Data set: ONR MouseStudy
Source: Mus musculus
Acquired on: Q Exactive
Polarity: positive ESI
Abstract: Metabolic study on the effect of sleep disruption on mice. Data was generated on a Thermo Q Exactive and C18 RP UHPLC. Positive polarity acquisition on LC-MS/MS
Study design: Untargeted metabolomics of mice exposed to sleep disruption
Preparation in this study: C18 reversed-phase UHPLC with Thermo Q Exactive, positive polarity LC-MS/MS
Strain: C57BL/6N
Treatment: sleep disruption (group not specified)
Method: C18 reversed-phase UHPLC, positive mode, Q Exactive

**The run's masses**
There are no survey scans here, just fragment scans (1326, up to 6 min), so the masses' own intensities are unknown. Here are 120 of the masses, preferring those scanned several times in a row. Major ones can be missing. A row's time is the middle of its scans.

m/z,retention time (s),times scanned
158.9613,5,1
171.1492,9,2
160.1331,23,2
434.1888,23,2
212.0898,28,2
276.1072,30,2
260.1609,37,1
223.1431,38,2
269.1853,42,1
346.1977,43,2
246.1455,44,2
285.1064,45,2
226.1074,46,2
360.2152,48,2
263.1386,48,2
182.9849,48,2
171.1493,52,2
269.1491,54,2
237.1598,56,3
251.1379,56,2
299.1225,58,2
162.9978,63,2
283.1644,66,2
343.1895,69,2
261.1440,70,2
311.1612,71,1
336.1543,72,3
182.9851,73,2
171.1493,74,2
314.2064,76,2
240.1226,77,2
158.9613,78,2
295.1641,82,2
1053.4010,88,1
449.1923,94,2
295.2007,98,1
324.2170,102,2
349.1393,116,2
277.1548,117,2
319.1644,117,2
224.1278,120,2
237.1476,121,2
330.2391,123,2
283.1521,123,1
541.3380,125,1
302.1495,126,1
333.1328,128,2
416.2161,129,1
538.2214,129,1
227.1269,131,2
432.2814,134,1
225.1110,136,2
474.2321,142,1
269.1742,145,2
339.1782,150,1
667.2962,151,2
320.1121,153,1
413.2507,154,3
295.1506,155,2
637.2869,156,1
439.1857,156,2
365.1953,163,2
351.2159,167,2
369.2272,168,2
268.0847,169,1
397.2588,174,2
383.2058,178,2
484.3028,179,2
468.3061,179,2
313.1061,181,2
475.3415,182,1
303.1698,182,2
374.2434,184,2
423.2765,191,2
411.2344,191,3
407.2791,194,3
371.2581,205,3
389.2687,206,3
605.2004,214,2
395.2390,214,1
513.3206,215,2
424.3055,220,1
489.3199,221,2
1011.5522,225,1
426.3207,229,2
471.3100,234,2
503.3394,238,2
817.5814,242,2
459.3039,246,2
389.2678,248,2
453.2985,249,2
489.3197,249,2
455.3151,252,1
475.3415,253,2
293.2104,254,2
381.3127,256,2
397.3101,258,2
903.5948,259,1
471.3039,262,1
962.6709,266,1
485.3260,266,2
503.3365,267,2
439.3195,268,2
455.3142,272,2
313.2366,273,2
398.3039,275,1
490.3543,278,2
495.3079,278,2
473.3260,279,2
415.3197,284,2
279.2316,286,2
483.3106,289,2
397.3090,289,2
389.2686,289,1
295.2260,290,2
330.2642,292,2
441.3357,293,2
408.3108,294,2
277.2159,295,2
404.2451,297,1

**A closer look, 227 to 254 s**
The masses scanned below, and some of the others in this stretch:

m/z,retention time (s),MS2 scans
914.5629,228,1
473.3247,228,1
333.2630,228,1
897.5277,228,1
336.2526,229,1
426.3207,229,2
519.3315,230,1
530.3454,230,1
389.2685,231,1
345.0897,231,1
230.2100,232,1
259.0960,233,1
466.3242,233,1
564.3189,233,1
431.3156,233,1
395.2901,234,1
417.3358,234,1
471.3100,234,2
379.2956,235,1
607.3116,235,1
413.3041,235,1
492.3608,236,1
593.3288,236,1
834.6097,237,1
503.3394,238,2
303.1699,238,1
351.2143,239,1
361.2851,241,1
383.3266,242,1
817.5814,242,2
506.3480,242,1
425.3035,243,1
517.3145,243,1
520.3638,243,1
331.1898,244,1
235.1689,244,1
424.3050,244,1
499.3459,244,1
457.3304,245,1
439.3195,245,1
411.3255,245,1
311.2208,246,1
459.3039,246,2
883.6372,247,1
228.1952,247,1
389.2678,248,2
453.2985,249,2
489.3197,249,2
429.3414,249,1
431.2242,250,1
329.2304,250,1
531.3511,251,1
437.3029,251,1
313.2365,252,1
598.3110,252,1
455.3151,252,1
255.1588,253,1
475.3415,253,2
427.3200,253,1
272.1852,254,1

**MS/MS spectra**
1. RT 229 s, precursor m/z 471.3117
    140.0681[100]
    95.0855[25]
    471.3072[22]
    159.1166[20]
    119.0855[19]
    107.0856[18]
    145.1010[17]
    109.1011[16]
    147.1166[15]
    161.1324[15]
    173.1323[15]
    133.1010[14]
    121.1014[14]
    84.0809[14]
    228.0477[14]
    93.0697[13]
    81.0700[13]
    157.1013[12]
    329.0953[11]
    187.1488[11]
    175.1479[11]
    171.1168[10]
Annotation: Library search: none. Formula: undetermined. Low-mass fragments fit 173.1323 C13H17+, 171.1168 C13H15+, 161.1324 C12H17+, 159.1166 C12H15+, 157.1013 C12H13+, 147.1166 C11H15+, 145.1010 C11H13+, 133.1010 C10H13+, 119.0855 C9H11+, 109.1011 C8H13+, 107.0856 C8H11+, 95.0855 C7H11+, 93.0697 C7H9+, 84.0809 C5H10N+, 81.0700 C6H9+.

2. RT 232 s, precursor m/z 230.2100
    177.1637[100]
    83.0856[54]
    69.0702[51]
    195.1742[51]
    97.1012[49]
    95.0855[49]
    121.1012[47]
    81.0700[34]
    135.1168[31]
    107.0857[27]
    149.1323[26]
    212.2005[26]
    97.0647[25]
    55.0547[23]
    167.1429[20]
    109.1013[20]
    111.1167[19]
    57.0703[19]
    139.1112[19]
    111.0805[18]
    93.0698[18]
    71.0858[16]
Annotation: Likely formula C13H27NO2 ([M+H]+, ion C13H28NO2+). Confidence 0.81. Likely class: Fatty Acyls.
Chance of each structure for C13H27NO2 [M+H]+: 0.07 NC(=O)CCCCCCCCCCCCO (in silico) | 0.05 13-amino-tridecanoic acid, NCCCCCCCCCCCCC(=O)O | 0.05 12-aminotridecanoic acid, CC(N)CCCCCCCCCCC(=O)O | 0.83 not listed
Annotated peaks: m/z 55.0547 C4H7+ | m/z 57.0703 C4H9+ | m/z 69.0702 C5H9+ | m/z 71.0858 C5H11+ | m/z 81.0700 C6H9+ | m/z 83.0856 C6H11+ | m/z 93.0698 C7H9+ | m/z 95.0855 C7H11+ | m/z 97.0647 C6H9O+ | m/z 97.1012 C7H13+ | m/z 107.0857 C8H11+ | m/z 109.1013 C8H13+ | m/z 111.0805 C7H11O+ | m/z 111.1167 C8H15+ | m/z 135.1168 C10H15+ | m/z 149.1323 C11H17+ | m/z 167.1429 C11H19O+ | m/z 177.1637 C13H21+ | m/z 195.1742 C13H23O+ | m/z 212.2005 C13H26NO+

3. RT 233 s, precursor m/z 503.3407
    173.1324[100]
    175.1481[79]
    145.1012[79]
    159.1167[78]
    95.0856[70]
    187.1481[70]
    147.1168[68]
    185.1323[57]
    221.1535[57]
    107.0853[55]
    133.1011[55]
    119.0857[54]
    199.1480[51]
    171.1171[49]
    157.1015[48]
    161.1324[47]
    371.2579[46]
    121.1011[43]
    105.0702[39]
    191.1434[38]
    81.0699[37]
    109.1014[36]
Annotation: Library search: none. Tentative formulas, best first: C27H51O6S+ 0.11. Low-mass fragments fit 173.1324 C13H17+, 171.1171 C13H15+, 161.1324 C12H17+, 159.1167 C12H15+, 157.1015 C12H13+, 147.1168 C11H15+, 145.1012 C11H13+, 133.1011 C10H13+, 119.0857 C9H11+, 109.1014 C8H13+, 107.0853 C8H11+, 105.0702 C8H9+, 95.0856 C7H11+, 81.0699 C6H9+.

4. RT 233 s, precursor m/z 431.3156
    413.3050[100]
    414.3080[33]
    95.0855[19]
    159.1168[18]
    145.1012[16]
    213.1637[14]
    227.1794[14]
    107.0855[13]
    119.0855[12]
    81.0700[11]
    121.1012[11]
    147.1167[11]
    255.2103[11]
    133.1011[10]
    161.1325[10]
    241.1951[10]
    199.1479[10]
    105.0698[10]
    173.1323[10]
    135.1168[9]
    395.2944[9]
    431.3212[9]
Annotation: CC(CCCC(CO)C(=O)O)C1CCC2C3C(O)CC4CC(O)CCC4(C)C3CC(O)C12C or a close isomer (C27H46O6, [M+H-2H2O]+). Confidence 0.91. Likely class: Steroids and steroid derivatives.
Chance of each structure for C27H46O6 [M+H-2H2O]+: 0.32 CC(CCCC(CO)C(=O)O)C1CCC2C3C(O)CC4CC(O)CCC4(C)C3CC(O)C12C | 0.07 CC(CCC(O)C(C)C(=O)O)C1CCC2C3C(O)CC4CC(O)CCC4(C)C3CC(O)C12C | 0.04 CC(CC(O)CC(C)C1CCC2C3C(O)CC4CC(O)CCC4(C)C3CC(O)C12C)C(=O)O | 0.57 not listed
Annotated peaks: m/z 81.0700 C6H9+ | m/z 95.0855 C7H11+ | m/z 105.0698 C8H9+ | m/z 107.0855 C8H11+ | m/z 119.0855 C9H11+ | m/z 133.1011 C10H13+ | m/z 135.1168 C10H15+ | m/z 145.1012 C11H13+ | m/z 147.1167 C11H15+ | m/z 159.1168 C12H15+ | m/z 161.1325 C12H17+ | m/z 173.1323 C13H17+ | m/z 199.1479 C15H19+ | m/z 213.1637 C16H21+ | m/z 227.1794 C17H23+ | m/z 241.1951 C18H25+ | m/z 255.2103 C19H27+ | m/z 395.2944 C27H39O2+ | m/z 413.3050 C27H41O3+

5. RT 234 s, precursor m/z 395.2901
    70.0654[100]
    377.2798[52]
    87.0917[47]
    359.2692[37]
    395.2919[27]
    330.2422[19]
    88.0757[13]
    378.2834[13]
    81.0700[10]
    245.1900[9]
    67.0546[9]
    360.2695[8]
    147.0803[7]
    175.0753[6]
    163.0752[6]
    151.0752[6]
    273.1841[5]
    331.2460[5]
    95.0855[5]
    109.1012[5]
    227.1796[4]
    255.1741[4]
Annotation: Likely formula C22H38N2O4 ([M+H]+, ion C22H39N2O4+). Confidence 0.84.
Annotated peaks: m/z 67.0546 C5H7+ | m/z 70.0654 C4H8N+ | m/z 81.0700 C6H9+ | m/z 87.0917 C4H11N2+ | m/z 88.0757 C4H10NO+ | m/z 95.0855 C7H11+ | m/z 109.1012 C8H13+ | m/z 147.0803 C10H11O+ | m/z 151.0752 C9H11O2+ | m/z 163.0752 C10H11O2+ | m/z 175.0753 C11H11O2+ | m/z 245.1900 C17H25O+ | m/z 330.2422 C21H32NO2+ | m/z 359.2692 C22H35N2O2+ | m/z 377.2798 C22H37N2O3+ | m/z 395.2919 C22H39N2O4+ (precursor)

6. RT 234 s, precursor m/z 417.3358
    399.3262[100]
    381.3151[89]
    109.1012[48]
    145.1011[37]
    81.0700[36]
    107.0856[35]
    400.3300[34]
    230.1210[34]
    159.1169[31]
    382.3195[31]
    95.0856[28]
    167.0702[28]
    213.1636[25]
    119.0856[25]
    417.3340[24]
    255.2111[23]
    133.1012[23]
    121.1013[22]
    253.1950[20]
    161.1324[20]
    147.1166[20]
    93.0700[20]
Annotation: Composition C27H45O3+; not identified further. Confidence 1.00. Likely class: Steroids and steroid derivatives.
Annotated peaks: m/z 81.0700 C6H9+ | m/z 93.0700 C7H9+ | m/z 95.0856 C7H11+ | m/z 107.0856 C8H11+ | m/z 109.1012 C8H13+ | m/z 119.0856 C9H11+ | m/z 133.1012 C10H13+ | m/z 145.1011 C11H13+ | m/z 147.1166 C11H15+ | m/z 159.1169 C12H15+ | m/z 161.1324 C12H17+ | m/z 167.0702 C9H11O3+ | m/z 213.1636 C16H21+ | m/z 255.2111 C19H27+ | m/z 381.3151 C27H41O+ | m/z 399.3262 C27H43O2+ | m/z 417.3340 C27H45O3+ (precursor)

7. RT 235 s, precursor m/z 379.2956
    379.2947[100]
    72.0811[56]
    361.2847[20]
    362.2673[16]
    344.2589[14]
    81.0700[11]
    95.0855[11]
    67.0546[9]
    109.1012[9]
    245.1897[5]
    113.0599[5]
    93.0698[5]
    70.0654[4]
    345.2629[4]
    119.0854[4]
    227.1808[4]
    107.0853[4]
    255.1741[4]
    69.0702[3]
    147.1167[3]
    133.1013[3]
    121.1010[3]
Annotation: Likely formula C22H38N2O3 ([M+H]+, ion C22H39N2O3+). Confidence 0.84.
Annotated peaks: m/z 67.0546 C5H7+ | m/z 69.0702 C5H9+ | m/z 70.0654 C4H8N+ | m/z 72.0811 C4H10N+ | m/z 81.0700 C6H9+ | m/z 93.0698 C7H9+ | m/z 95.0855 C7H11+ | m/z 107.0853 C8H11+ | m/z 109.1012 C8H13+ | m/z 113.0599 C6H9O2+ | m/z 119.0854 C9H11+ | m/z 133.1013 C10H13+ | m/z 147.1167 C11H15+ | m/z 245.1897 C17H25O+ | m/z 344.2589 C22H34NO2+ | m/z 361.2847 C22H37N2O2+ | m/z 362.2673 C22H36NO3+ | m/z 379.2947 C22H39N2O3+ (precursor)

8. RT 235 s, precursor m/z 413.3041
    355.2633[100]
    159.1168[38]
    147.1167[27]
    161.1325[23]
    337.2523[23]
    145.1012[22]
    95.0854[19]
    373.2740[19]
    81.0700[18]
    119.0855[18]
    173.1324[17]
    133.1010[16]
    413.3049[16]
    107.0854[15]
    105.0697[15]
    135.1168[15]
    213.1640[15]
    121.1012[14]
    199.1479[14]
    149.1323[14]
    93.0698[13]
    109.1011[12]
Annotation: Composition C27H41O3+; not identified further. Confidence 0.99.
Annotated peaks: m/z 81.0700 C6H9+ | m/z 93.0698 C7H9+ | m/z 95.0854 C7H11+ | m/z 105.0697 C8H9+ | m/z 107.0854 C8H11+ | m/z 109.1011 C8H13+ | m/z 119.0855 C9H11+ | m/z 133.1010 C10H13+ | m/z 135.1168 C10H15+ | m/z 145.1012 C11H13+ | m/z 147.1167 C11H15+ | m/z 149.1323 C11H17+ | m/z 159.1168 C12H15+ | m/z 161.1325 C12H17+ | m/z 173.1324 C13H17+ | m/z 199.1479 C15H19+ | m/z 213.1640 C16H21+ | m/z 337.2523 C24H33O+ | m/z 355.2633 C24H35O2+ | m/z 373.2740 C24H37O3+ | m/z 413.3049 C27H41O3+ (precursor)

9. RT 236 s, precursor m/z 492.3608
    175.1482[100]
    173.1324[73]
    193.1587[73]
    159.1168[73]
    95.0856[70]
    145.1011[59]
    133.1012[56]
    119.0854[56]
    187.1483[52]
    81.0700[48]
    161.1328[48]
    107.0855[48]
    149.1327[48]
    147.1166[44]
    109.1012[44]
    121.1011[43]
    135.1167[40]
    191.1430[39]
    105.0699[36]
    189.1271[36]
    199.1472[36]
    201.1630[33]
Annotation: Precursor ion composition C33H47FNO+; no structure assigned.
Annotated peaks: m/z 81.0700 C6H9+ | m/z 95.0856 C7H11+ | m/z 105.0699 C8H9+ | m/z 107.0855 C8H11+ | m/z 109.1012 C8H13+ | m/z 119.0854 C9H11+ | m/z 133.1012 C10H13+ | m/z 135.1167 C10H15+ | m/z 145.1011 C11H13+ | m/z 147.1166 C11H15+ | m/z 159.1168 C12H15+ | m/z 173.1324 C13H17+ | m/z 175.1482 C13H19+ | m/z 189.1271 C13H17O+ | m/z 191.1430 C13H19O+ | m/z 193.1587 C13H21O+ | m/z 199.1472 C15H19+ | m/z 201.1630 C15H21+

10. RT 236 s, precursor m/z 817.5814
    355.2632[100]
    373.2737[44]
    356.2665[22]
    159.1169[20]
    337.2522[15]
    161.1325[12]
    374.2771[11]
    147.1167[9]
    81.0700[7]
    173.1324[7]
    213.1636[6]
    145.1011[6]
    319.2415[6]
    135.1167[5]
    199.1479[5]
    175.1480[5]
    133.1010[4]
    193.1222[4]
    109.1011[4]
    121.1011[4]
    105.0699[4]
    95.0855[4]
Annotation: Composition C48H81O10+; not identified further. Confidence 1.00. Likely class: Steroids and steroid derivatives.
Annotated peaks: m/z 81.0700 C6H9+ | m/z 95.0855 C7H11+ | m/z 105.0699 C8H9+ | m/z 109.1011 C8H13+ | m/z 133.1010 C10H13+ | m/z 135.1167 C10H15+ | m/z 145.1011 C11H13+ | m/z 147.1167 C11H15+ | m/z 159.1169 C12H15+ | m/z 161.1325 C12H17+ | m/z 173.1324 C13H17+ | m/z 175.1480 C13H19+ | m/z 193.1222 C12H17O2+ | m/z 199.1479 C15H19+ | m/z 213.1636 C16H21+ | m/z 319.2415 C24H31+ | m/z 337.2522 C24H33O+ | m/z 355.2632 C24H35O2+ | m/z 373.2737 C24H37O3+

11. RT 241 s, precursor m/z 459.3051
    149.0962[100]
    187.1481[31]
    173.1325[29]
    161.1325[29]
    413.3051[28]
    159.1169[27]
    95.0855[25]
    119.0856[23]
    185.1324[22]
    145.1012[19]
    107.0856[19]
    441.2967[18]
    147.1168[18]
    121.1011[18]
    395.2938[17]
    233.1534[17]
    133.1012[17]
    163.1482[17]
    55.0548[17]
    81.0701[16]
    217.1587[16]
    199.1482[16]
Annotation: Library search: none. Tentative formulas, best first: C23H43N2O7+ 0.45. Low-mass fragments fit 173.1325 C13H17+, 163.1482 C12H19+, 161.1325 C12H17+, 159.1169 C12H15+, 149.0962 C10H13O+, 147.1168 C11H15+, 145.1012 C11H13+, 133.1012 C10H13+, 119.0856 C9H11+, 107.0856 C8H11+, 95.0855 C7H11+, 81.0701 C6H9+, 55.0548 C4H7+.

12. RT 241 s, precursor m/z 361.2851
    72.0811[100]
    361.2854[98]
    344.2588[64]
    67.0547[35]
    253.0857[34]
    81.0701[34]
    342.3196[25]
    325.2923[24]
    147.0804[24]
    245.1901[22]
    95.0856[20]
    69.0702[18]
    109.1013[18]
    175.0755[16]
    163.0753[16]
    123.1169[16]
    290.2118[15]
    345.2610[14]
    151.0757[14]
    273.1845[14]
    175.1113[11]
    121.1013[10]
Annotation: Likely formula C22H36N2O2 ([M+H]+, ion C22H37N2O2+). Confidence 0.70.
Annotated peaks: m/z 67.0547 C5H7+ | m/z 69.0702 C5H9+ | m/z 72.0811 C4H10N+ | m/z 81.0701 C6H9+ | m/z 95.0856 C7H11+ | m/z 109.1013 C8H13+ | m/z 123.1169 C9H15+ | m/z 147.0804 C10H11O+ | m/z 151.0757 C9H11O2+ | m/z 163.0753 C10H11O2+ | m/z 175.0755 C11H11O2+ | m/z 175.1113 C12H15O+ | m/z 245.1901 C17H25O+ | m/z 273.1845 C18H25O2+ | m/z 290.2118 C18H28NO2+ | m/z 344.2588 C22H34NO2+ | m/z 361.2854 C22H37N2O2+ (precursor)

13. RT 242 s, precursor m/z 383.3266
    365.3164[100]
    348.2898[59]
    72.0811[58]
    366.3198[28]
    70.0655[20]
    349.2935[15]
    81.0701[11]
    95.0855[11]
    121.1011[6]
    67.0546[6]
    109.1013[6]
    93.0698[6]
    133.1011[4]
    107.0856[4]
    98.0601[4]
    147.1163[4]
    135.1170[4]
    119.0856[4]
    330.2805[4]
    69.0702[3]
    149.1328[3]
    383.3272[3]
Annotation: Likely formula C22H42N2O3 ([M+H]+, ion C22H43N2O3+). Confidence 0.97.
Annotated peaks: m/z 67.0546 C5H7+ | m/z 70.0655 C4H8N+ | m/z 72.0811 C4H10N+ | m/z 81.0701 C6H9+ | m/z 93.0698 C7H9+ | m/z 95.0855 C7H11+ | m/z 107.0856 C8H11+ | m/z 109.1013 C8H13+ | m/z 133.1011 C10H13+ | m/z 348.2898 C22H38NO2+ | m/z 365.3164 C22H41N2O2+ | m/z 383.3272 C22H43N2O3+ (precursor)

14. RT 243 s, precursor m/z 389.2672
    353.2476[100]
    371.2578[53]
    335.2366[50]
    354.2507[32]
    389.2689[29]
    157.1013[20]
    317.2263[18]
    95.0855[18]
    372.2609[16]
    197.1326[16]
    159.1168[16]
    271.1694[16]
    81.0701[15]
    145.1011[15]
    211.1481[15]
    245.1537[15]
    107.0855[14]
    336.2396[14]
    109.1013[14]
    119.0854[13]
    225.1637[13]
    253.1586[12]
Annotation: Composition C24H37O4+; not identified further. Confidence 1.00. Likely class: Steroids and steroid derivatives.
Annotated peaks: m/z 81.0701 C6H9+ | m/z 95.0855 C7H11+ | m/z 107.0855 C8H11+ | m/z 109.1013 C8H13+ | m/z 119.0854 C9H11+ | m/z 145.1011 C11H13+ | m/z 157.1013 C12H13+ | m/z 159.1168 C12H15+ | m/z 197.1326 C15H17+ | m/z 211.1481 C16H19+ | m/z 225.1637 C17H21+ | m/z 245.1537 C16H21O2+ | m/z 271.1694 C18H23O2+ | m/z 317.2263 C24H29+ | m/z 335.2366 C24H31O+ | m/z 353.2476 C24H33O2+ | m/z 371.2578 C24H35O3+ | m/z 389.2689 C24H37O4+ (precursor)

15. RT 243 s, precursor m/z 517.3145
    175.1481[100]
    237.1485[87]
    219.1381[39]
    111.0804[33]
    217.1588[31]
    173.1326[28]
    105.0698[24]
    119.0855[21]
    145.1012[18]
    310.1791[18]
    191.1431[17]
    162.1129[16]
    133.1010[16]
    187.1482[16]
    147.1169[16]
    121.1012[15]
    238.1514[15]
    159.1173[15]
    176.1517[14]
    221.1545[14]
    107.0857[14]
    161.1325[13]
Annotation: Likely formula C30H44O7 ([M+H]+, ion C30H45O7+). Confidence 0.93. Likely class: Prenol lipids.
Annotated peaks: m/z 105.0698 C8H9+ | m/z 107.0857 C8H11+ | m/z 111.0804 C7H11O+ | m/z 119.0855 C9H11+ | m/z 133.1010 C10H13+ | m/z 145.1012 C11H13+ | m/z 147.1169 C11H15+ | m/z 159.1173 C12H15+ | m/z 161.1325 C12H17+ | m/z 173.1326 C13H17+ | m/z 175.1481 C13H19+ | m/z 187.1482 C14H19+ | m/z 191.1431 C13H19O+ | m/z 217.1588 C15H21O+ | m/z 219.1381 C14H19O2+ | m/z 221.1545 C14H21O2+ | m/z 237.1485 C14H21O3+ | m/z 310.1791 C17H26O5+•

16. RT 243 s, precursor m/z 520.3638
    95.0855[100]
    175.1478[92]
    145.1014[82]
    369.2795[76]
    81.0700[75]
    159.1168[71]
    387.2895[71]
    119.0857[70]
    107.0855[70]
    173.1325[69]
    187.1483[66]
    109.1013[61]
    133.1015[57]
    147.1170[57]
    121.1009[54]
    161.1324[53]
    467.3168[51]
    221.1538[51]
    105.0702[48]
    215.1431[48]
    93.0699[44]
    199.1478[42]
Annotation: Likely formula C30H46O6 ([M+NH4]+, ion C30H50NO6+). Confidence 0.95. Likely class: Prenol lipids.
Chance of each structure for C30H46O6 [M+NH4]+: 0.11 ilexgeninA, CC1CCC2(C(=O)O)CCC3(C)C(=CCC4C5(C)CCC(O)C(C)(C(=O)O)C5CCC43C)C2C1(C)O | 0.07 1-Hydroxy-2-oxopomolic acid, CC1CCC2(C(=O)O)CCC3(C)C(=CCC4C5(C)C(O)C(=O)C(O)C(C)(C)C5CCC43C)C2C1(C)O | 0.82 not listed
Annotated peaks: m/z 81.0700 C6H9+ | m/z 93.0699 C7H9+ | m/z 95.0855 C7H11+ | m/z 105.0702 C8H9+ | m/z 107.0855 C8H11+ | m/z 109.1013 C8H13+ | m/z 119.0857 C9H11+ | m/z 133.1015 C10H13+ | m/z 145.1014 C11H13+ | m/z 147.1170 C11H15+ | m/z 159.1168 C12H15+ | m/z 161.1324 C12H17+ | m/z 173.1325 C13H17+ | m/z 175.1478 C13H19+ | m/z 187.1483 C14H19+ | m/z 199.1478 C15H19+ | m/z 215.1431 C15H19O+ | m/z 221.1538 C14H21O2+ | m/z 369.2795 C25H37O2+ | m/z 387.2895 C25H39O3+ | m/z 467.3168 C30H43O4+

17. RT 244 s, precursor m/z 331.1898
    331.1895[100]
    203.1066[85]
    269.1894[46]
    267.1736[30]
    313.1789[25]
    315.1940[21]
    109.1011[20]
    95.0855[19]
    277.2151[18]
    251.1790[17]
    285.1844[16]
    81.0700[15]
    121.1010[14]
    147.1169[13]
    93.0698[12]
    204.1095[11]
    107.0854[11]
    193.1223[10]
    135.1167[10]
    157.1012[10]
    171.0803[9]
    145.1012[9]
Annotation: Composition C20H27O4+; not identified further. Confidence 1.00. Likely class: Prenol lipids.
Annotated peaks: m/z 81.0700 C6H9+ | m/z 93.0698 C7H9+ | m/z 95.0855 C7H11+ | m/z 107.0854 C8H11+ | m/z 109.1011 C8H13+ | m/z 135.1167 C10H15+ | m/z 145.1012 C11H13+ | m/z 147.1169 C11H15+ | m/z 157.1012 C12H13+ | m/z 171.0803 C12H11O+ | m/z 193.1223 C12H17O2+ | m/z 203.1066 C13H15O2+ | m/z 251.1790 C19H23+ | m/z 267.1736 C19H23O+ | m/z 269.1894 C19H25O+ | m/z 285.1844 C19H25O2+ | m/z 313.1789 C20H25O3+ | m/z 331.1895 C20H27O4+ (precursor)

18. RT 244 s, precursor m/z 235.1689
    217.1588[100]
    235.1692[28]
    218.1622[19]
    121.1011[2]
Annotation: Composition C15H23O2+; not identified further. Confidence 1.00.
Annotated peaks: m/z 217.1588 C15H21O+ | m/z 235.1692 C15H23O2+ (precursor)

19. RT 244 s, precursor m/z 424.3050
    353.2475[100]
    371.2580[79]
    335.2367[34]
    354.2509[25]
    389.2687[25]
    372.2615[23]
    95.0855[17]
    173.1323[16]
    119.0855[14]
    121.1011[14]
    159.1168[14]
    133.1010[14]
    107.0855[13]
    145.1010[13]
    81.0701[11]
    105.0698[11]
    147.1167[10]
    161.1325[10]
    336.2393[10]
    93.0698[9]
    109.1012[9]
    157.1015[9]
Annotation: [M+NH4]+ of C24H38O5; probably CC(CCC(=O)O)C1CCC2C3C(=O)C(O)C4CC(O)CCC4(C)C3CCC12C or a near isomer. Confidence 0.72. Likely class: Steroids and steroid derivatives.
Chance of each structure for C24H38O5 [M+NH4]+: 0.14 CC(CCC(=O)O)C1CCC2C3C(=O)C(O)C4CC(O)CCC4(C)C3CCC12C | 0.86 not listed
Annotated peaks: m/z 81.0701 C6H9+ | m/z 93.0698 C7H9+ | m/z 95.0855 C7H11+ | m/z 105.0698 C8H9+ | m/z 107.0855 C8H11+ | m/z 109.1012 C8H13+ | m/z 119.0855 C9H11+ | m/z 133.1010 C10H13+ | m/z 145.1010 C11H13+ | m/z 147.1167 C11H15+ | m/z 157.1015 C12H13+ | m/z 159.1168 C12H15+ | m/z 161.1325 C12H17+ | m/z 173.1323 C13H17+ | m/z 335.2367 C24H31O+ | m/z 353.2475 C24H33O2+ | m/z 371.2580 C24H35O3+ | m/z 389.2687 C24H37O4+

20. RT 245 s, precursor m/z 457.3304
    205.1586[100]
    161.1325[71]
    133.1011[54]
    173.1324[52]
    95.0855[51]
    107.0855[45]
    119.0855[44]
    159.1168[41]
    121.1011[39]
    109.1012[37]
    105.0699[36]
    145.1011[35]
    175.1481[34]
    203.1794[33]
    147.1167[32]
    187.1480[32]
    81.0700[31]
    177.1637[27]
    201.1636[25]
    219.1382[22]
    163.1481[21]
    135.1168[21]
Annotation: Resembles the [M+H]+ spectrum of 3-Hydroxy-11-ursen-28,13-olide (CC1CCC23CCC4(C)C5(C)CCC6C(C)(C)C(O)CCC6(C)C5C=CC4(OC2=O)C3C1C, m/z 455.3520); the precursor differs by +O -CH2. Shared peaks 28, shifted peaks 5. That gives C29H44O4 ([M+H]+). Treat the relationship as a lead only.
Annotated peaks: m/z 81.0700 C6H9+ | m/z 95.0855 C7H11+ | m/z 105.0699 C8H9+ | m/z 107.0855 C8H11+ | m/z 109.1012 C8H13+ | m/z 119.0855 C9H11+ | m/z 133.1011 C10H13+ | m/z 135.1168 C10H15+ | m/z 145.1011 C11H13+ | m/z 147.1167 C11H15+ | m/z 159.1168 C12H15+ | m/z 161.1325 C12H17+ | m/z 163.1481 C12H19+ | m/z 173.1324 C13H17+ | m/z 175.1481 C13H19+ | m/z 177.1637 C13H21+ | m/z 187.1480 C14H19+ | m/z 201.1636 C15H21+ | m/z 203.1794 C15H23+ | m/z 205.1586 C14H21O+

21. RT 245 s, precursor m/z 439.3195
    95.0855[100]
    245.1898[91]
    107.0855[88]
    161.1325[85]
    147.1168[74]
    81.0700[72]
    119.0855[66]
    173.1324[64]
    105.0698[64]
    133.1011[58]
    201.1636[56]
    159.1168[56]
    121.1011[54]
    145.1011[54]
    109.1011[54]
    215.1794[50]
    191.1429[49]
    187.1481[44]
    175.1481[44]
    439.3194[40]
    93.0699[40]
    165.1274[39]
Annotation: Elutes with scan 20, and together they fit one molecule, C29H44O4, as [M+H]+ there and [M+H-H2O]+ here. That would make the ion C29H43O3+.
Annotated peaks: m/z 81.0700 C6H9+ | m/z 93.0699 C7H9+ | m/z 95.0855 C7H11+ | m/z 105.0698 C8H9+ | m/z 107.0855 C8H11+ | m/z 109.1011 C8H13+ | m/z 119.0855 C9H11+ | m/z 133.1011 C10H13+ | m/z 145.1011 C11H13+ | m/z 147.1168 C11H15+ | m/z 159.1168 C12H15+ | m/z 161.1325 C12H17+ | m/z 165.1274 C11H17O+ | m/z 173.1324 C13H17+ | m/z 175.1481 C13H19+ | m/z 187.1481 C14H19+ | m/z 191.1429 C13H19O+ | m/z 201.1636 C15H21+ | m/z 215.1794 C16H23+ | m/z 439.3194 C29H43O3+ (precursor)

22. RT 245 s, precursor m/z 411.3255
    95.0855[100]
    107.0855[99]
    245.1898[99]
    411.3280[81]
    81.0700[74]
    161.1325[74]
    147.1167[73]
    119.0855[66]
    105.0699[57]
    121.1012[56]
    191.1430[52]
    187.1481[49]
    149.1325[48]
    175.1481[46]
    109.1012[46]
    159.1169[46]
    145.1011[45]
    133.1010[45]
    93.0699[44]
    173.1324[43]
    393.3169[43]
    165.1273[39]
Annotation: Composition C28H43O2+; not identified further. Confidence 0.99.
Annotated peaks: m/z 81.0700 C6H9+ | m/z 93.0699 C7H9+ | m/z 95.0855 C7H11+ | m/z 105.0699 C8H9+ | m/z 107.0855 C8H11+ | m/z 109.1012 C8H13+ | m/z 119.0855 C9H11+ | m/z 133.1010 C10H13+ | m/z 145.1011 C11H13+ | m/z 147.1167 C11H15+ | m/z 149.1325 C11H17+ | m/z 159.1169 C12H15+ | m/z 161.1325 C12H17+ | m/z 165.1273 C11H17O+ | m/z 173.1324 C13H17+ | m/z 175.1481 C13H19+ | m/z 187.1481 C14H19+ | m/z 191.1430 C13H19O+ | m/z 245.1898 C17H25O+ | m/z 393.3169 C28H41O+ | m/z 411.3280 C28H43O2+ (precursor)

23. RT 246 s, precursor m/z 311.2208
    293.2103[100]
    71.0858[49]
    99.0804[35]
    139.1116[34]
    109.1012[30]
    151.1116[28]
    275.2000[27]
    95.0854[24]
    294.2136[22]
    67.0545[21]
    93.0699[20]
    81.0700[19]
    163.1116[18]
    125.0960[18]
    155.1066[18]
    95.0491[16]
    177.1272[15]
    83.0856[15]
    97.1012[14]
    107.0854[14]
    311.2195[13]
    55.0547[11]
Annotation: Composition C18H31O4+; not identified further. Confidence 1.00.
Annotated peaks: m/z 55.0547 C4H7+ | m/z 67.0545 C5H7+ | m/z 71.0858 C5H11+ | m/z 81.0700 C6H9+ | m/z 83.0856 C6H11+ | m/z 93.0699 C7H9+ | m/z 95.0491 C6H7O+ | m/z 95.0854 C7H11+ | m/z 97.1012 C7H13+ | m/z 99.0804 C6H11O+ | m/z 107.0854 C8H11+ | m/z 109.1012 C8H13+ | m/z 125.0960 C8H13O+ | m/z 139.1116 C9H15O+ | m/z 151.1116 C10H15O+ | m/z 155.1066 C9H15O2+ | m/z 163.1116 C11H15O+ | m/z 177.1272 C12H17O+ | m/z 275.2000 C18H27O2+ | m/z 293.2103 C18H29O3+ | m/z 311.2195 C18H31O4+ (precursor)

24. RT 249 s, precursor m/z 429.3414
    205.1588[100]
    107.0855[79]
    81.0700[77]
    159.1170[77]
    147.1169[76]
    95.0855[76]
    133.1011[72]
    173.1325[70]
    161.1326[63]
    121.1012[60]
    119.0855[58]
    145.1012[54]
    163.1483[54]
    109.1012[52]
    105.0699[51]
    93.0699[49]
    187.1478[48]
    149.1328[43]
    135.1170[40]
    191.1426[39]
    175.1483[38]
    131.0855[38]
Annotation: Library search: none. Formula: undetermined. Low-mass fragments fit 173.1325 C13H17+, 163.1483 C12H19+, 161.1326 C12H17+, 159.1170 C12H15+, 149.1328 C11H17+, 147.1169 C11H15+, 145.1012 C11H13+, 135.1170 C10H15+, 133.1011 C10H13+, 131.0855 C10H11+, 119.0855 C9H11+, 109.1012 C8H13+, 107.0855 C8H11+, 105.0699 C8H9+, 95.0855 C7H11+, 93.0699 C7H9+, 81.0700 C6H9+.

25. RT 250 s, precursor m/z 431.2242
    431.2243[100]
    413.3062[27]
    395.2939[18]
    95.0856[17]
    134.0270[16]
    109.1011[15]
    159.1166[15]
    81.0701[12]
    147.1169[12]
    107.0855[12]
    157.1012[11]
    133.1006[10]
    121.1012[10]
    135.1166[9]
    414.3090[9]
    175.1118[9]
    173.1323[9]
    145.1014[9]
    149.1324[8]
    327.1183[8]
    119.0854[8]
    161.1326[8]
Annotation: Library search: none. Formula: undetermined. Low-mass fragments fit 173.1323 C13H17+, 161.1326 C12H17+, 159.1166 C12H15+, 157.1012 C12H13+, 149.1324 C11H17+, 147.1169 C11H15+, 145.1014 C11H13+, 135.1166 C10H15+, 133.1006 C10H13+, 119.0854 C9H11+, 109.1011 C8H13+, 107.0855 C8H11+, 95.0856 C7H11+, 81.0701 C6H9+.

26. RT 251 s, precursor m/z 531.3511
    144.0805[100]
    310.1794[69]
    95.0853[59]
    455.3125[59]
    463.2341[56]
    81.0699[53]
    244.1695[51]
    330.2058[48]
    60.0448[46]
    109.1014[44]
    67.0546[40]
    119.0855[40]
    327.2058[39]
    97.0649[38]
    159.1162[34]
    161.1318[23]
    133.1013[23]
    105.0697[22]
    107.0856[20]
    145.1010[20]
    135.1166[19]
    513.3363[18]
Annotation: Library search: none. Formula: undetermined. Low-mass fragments fit 161.1318 C12H17+, 159.1162 C12H15+, 145.1010 C11H13+, 144.0805 C10H10N+, 135.1166 C10H15+, 133.1013 C10H13+, 119.0855 C9H11+, 109.1014 C8H13+, 107.0856 C8H11+, 105.0697 C8H9+, 97.0649 C6H9O+, 95.0853 C7H11+, 81.0699 C6H9+, 67.0546 C5H7+, 60.0448 C2H6NO+.

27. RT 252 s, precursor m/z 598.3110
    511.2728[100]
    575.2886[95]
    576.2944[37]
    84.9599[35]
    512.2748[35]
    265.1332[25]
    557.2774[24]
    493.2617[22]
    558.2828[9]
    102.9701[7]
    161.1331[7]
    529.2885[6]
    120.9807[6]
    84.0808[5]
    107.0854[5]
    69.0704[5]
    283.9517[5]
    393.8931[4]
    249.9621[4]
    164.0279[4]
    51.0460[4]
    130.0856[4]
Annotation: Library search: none. Formula: undetermined. Low-mass fragments fit 161.1331 C12H17+, 84.0808 C5H10N+.

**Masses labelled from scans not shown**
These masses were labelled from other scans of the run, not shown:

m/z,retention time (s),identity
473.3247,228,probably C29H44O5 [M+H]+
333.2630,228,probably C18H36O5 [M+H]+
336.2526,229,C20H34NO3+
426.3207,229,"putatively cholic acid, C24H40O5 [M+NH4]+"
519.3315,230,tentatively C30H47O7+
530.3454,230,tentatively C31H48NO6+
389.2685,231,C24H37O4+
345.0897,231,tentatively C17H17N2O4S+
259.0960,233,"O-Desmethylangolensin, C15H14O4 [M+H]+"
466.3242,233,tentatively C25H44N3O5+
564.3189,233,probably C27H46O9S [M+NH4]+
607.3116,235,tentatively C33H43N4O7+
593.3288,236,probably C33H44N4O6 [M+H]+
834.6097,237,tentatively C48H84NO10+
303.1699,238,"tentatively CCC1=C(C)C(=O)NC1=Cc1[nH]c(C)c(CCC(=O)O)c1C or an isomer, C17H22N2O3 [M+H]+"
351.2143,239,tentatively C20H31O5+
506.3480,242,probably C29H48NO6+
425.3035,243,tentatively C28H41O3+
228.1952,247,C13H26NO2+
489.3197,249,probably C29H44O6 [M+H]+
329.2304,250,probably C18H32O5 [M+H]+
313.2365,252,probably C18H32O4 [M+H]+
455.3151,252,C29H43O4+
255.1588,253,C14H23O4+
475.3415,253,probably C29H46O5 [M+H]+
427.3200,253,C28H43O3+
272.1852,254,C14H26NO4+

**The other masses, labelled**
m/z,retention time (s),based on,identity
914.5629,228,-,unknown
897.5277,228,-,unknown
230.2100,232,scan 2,probably C13H27NO2 [M+H]+
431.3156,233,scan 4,"CC(CCCC(CO)C(=O)O)C1CCC2C3C(O)CC4CC(O)CCC4(C)C3CC(O)C12C or an isomer, C27H46O6 [M+H-2H2O]+"
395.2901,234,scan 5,probably C22H38N2O4 [M+H]+
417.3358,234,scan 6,C27H45O3+
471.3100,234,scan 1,unknown
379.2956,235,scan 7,probably C22H38N2O3 [M+H]+
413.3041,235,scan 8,C27H41O3+
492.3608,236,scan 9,C33H47FNO+
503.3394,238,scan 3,unknown
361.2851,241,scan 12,probably C22H36N2O2 [M+H]+
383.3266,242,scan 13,probably C22H42N2O3 [M+H]+
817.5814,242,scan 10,C48H81O10+
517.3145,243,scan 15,probably C30H44O7 [M+H]+
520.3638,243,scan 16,probably C30H46O6 [M+NH4]+
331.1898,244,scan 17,C20H27O4+
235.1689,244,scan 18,C15H23O2+
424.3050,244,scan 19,"likely CC(CCC(=O)O)C1CCC2C3C(=O)C(O)C4CC(O)CCC4(C)C3CCC12C or an isomer, C24H38O5 [M+NH4]+"
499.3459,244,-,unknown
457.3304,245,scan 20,probably C29H44O4 [M+H]+
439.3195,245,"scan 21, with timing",probably [M+H-H2O]+ of the molecule that gives 457.3304 (C29H44O4)
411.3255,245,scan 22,C28H43O2+
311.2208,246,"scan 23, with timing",probably [M+H-H2O]+ of the molecule that gives 329.2304 (C18H32O5)
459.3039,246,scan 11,unknown
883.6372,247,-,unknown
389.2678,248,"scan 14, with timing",probably [M+H-H2O]+ of the molecule that gives 424.3050 (C24H38O5)
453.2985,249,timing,probably [M+H-2H2O]+ of the molecule that gives 489.3197 (C29H44O6)
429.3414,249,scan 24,unknown
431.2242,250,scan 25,unknown
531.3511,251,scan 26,unknown
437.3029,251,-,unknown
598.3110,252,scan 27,unknown

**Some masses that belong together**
- At 244 s, 2 masses probably come from one molecule, likely CC(CCC(=O)O)C1CCC2C3C(=O)C(O)C4CC(O)CCC4(C)C3CCC12C or an isomer (C24H38O5): 424.3050 [M+NH4]+ and 389.2678 [M+H-H2O]+.
- At 245 s, 2 masses probably come from one molecule, C29H44O4: 457.3304 [M+H]+ and 439.3195 [M+H-H2O]+.
- At 249 s, 2 masses probably come from one molecule, C29H44O6: 489.3197 [M+H]+ and 453.2985 [M+H-2H2O]+.
- At 250 s, 2 masses probably come from one molecule, C18H32O5: 329.2304 [M+H]+ and 311.2208 [M+H-H2O]+.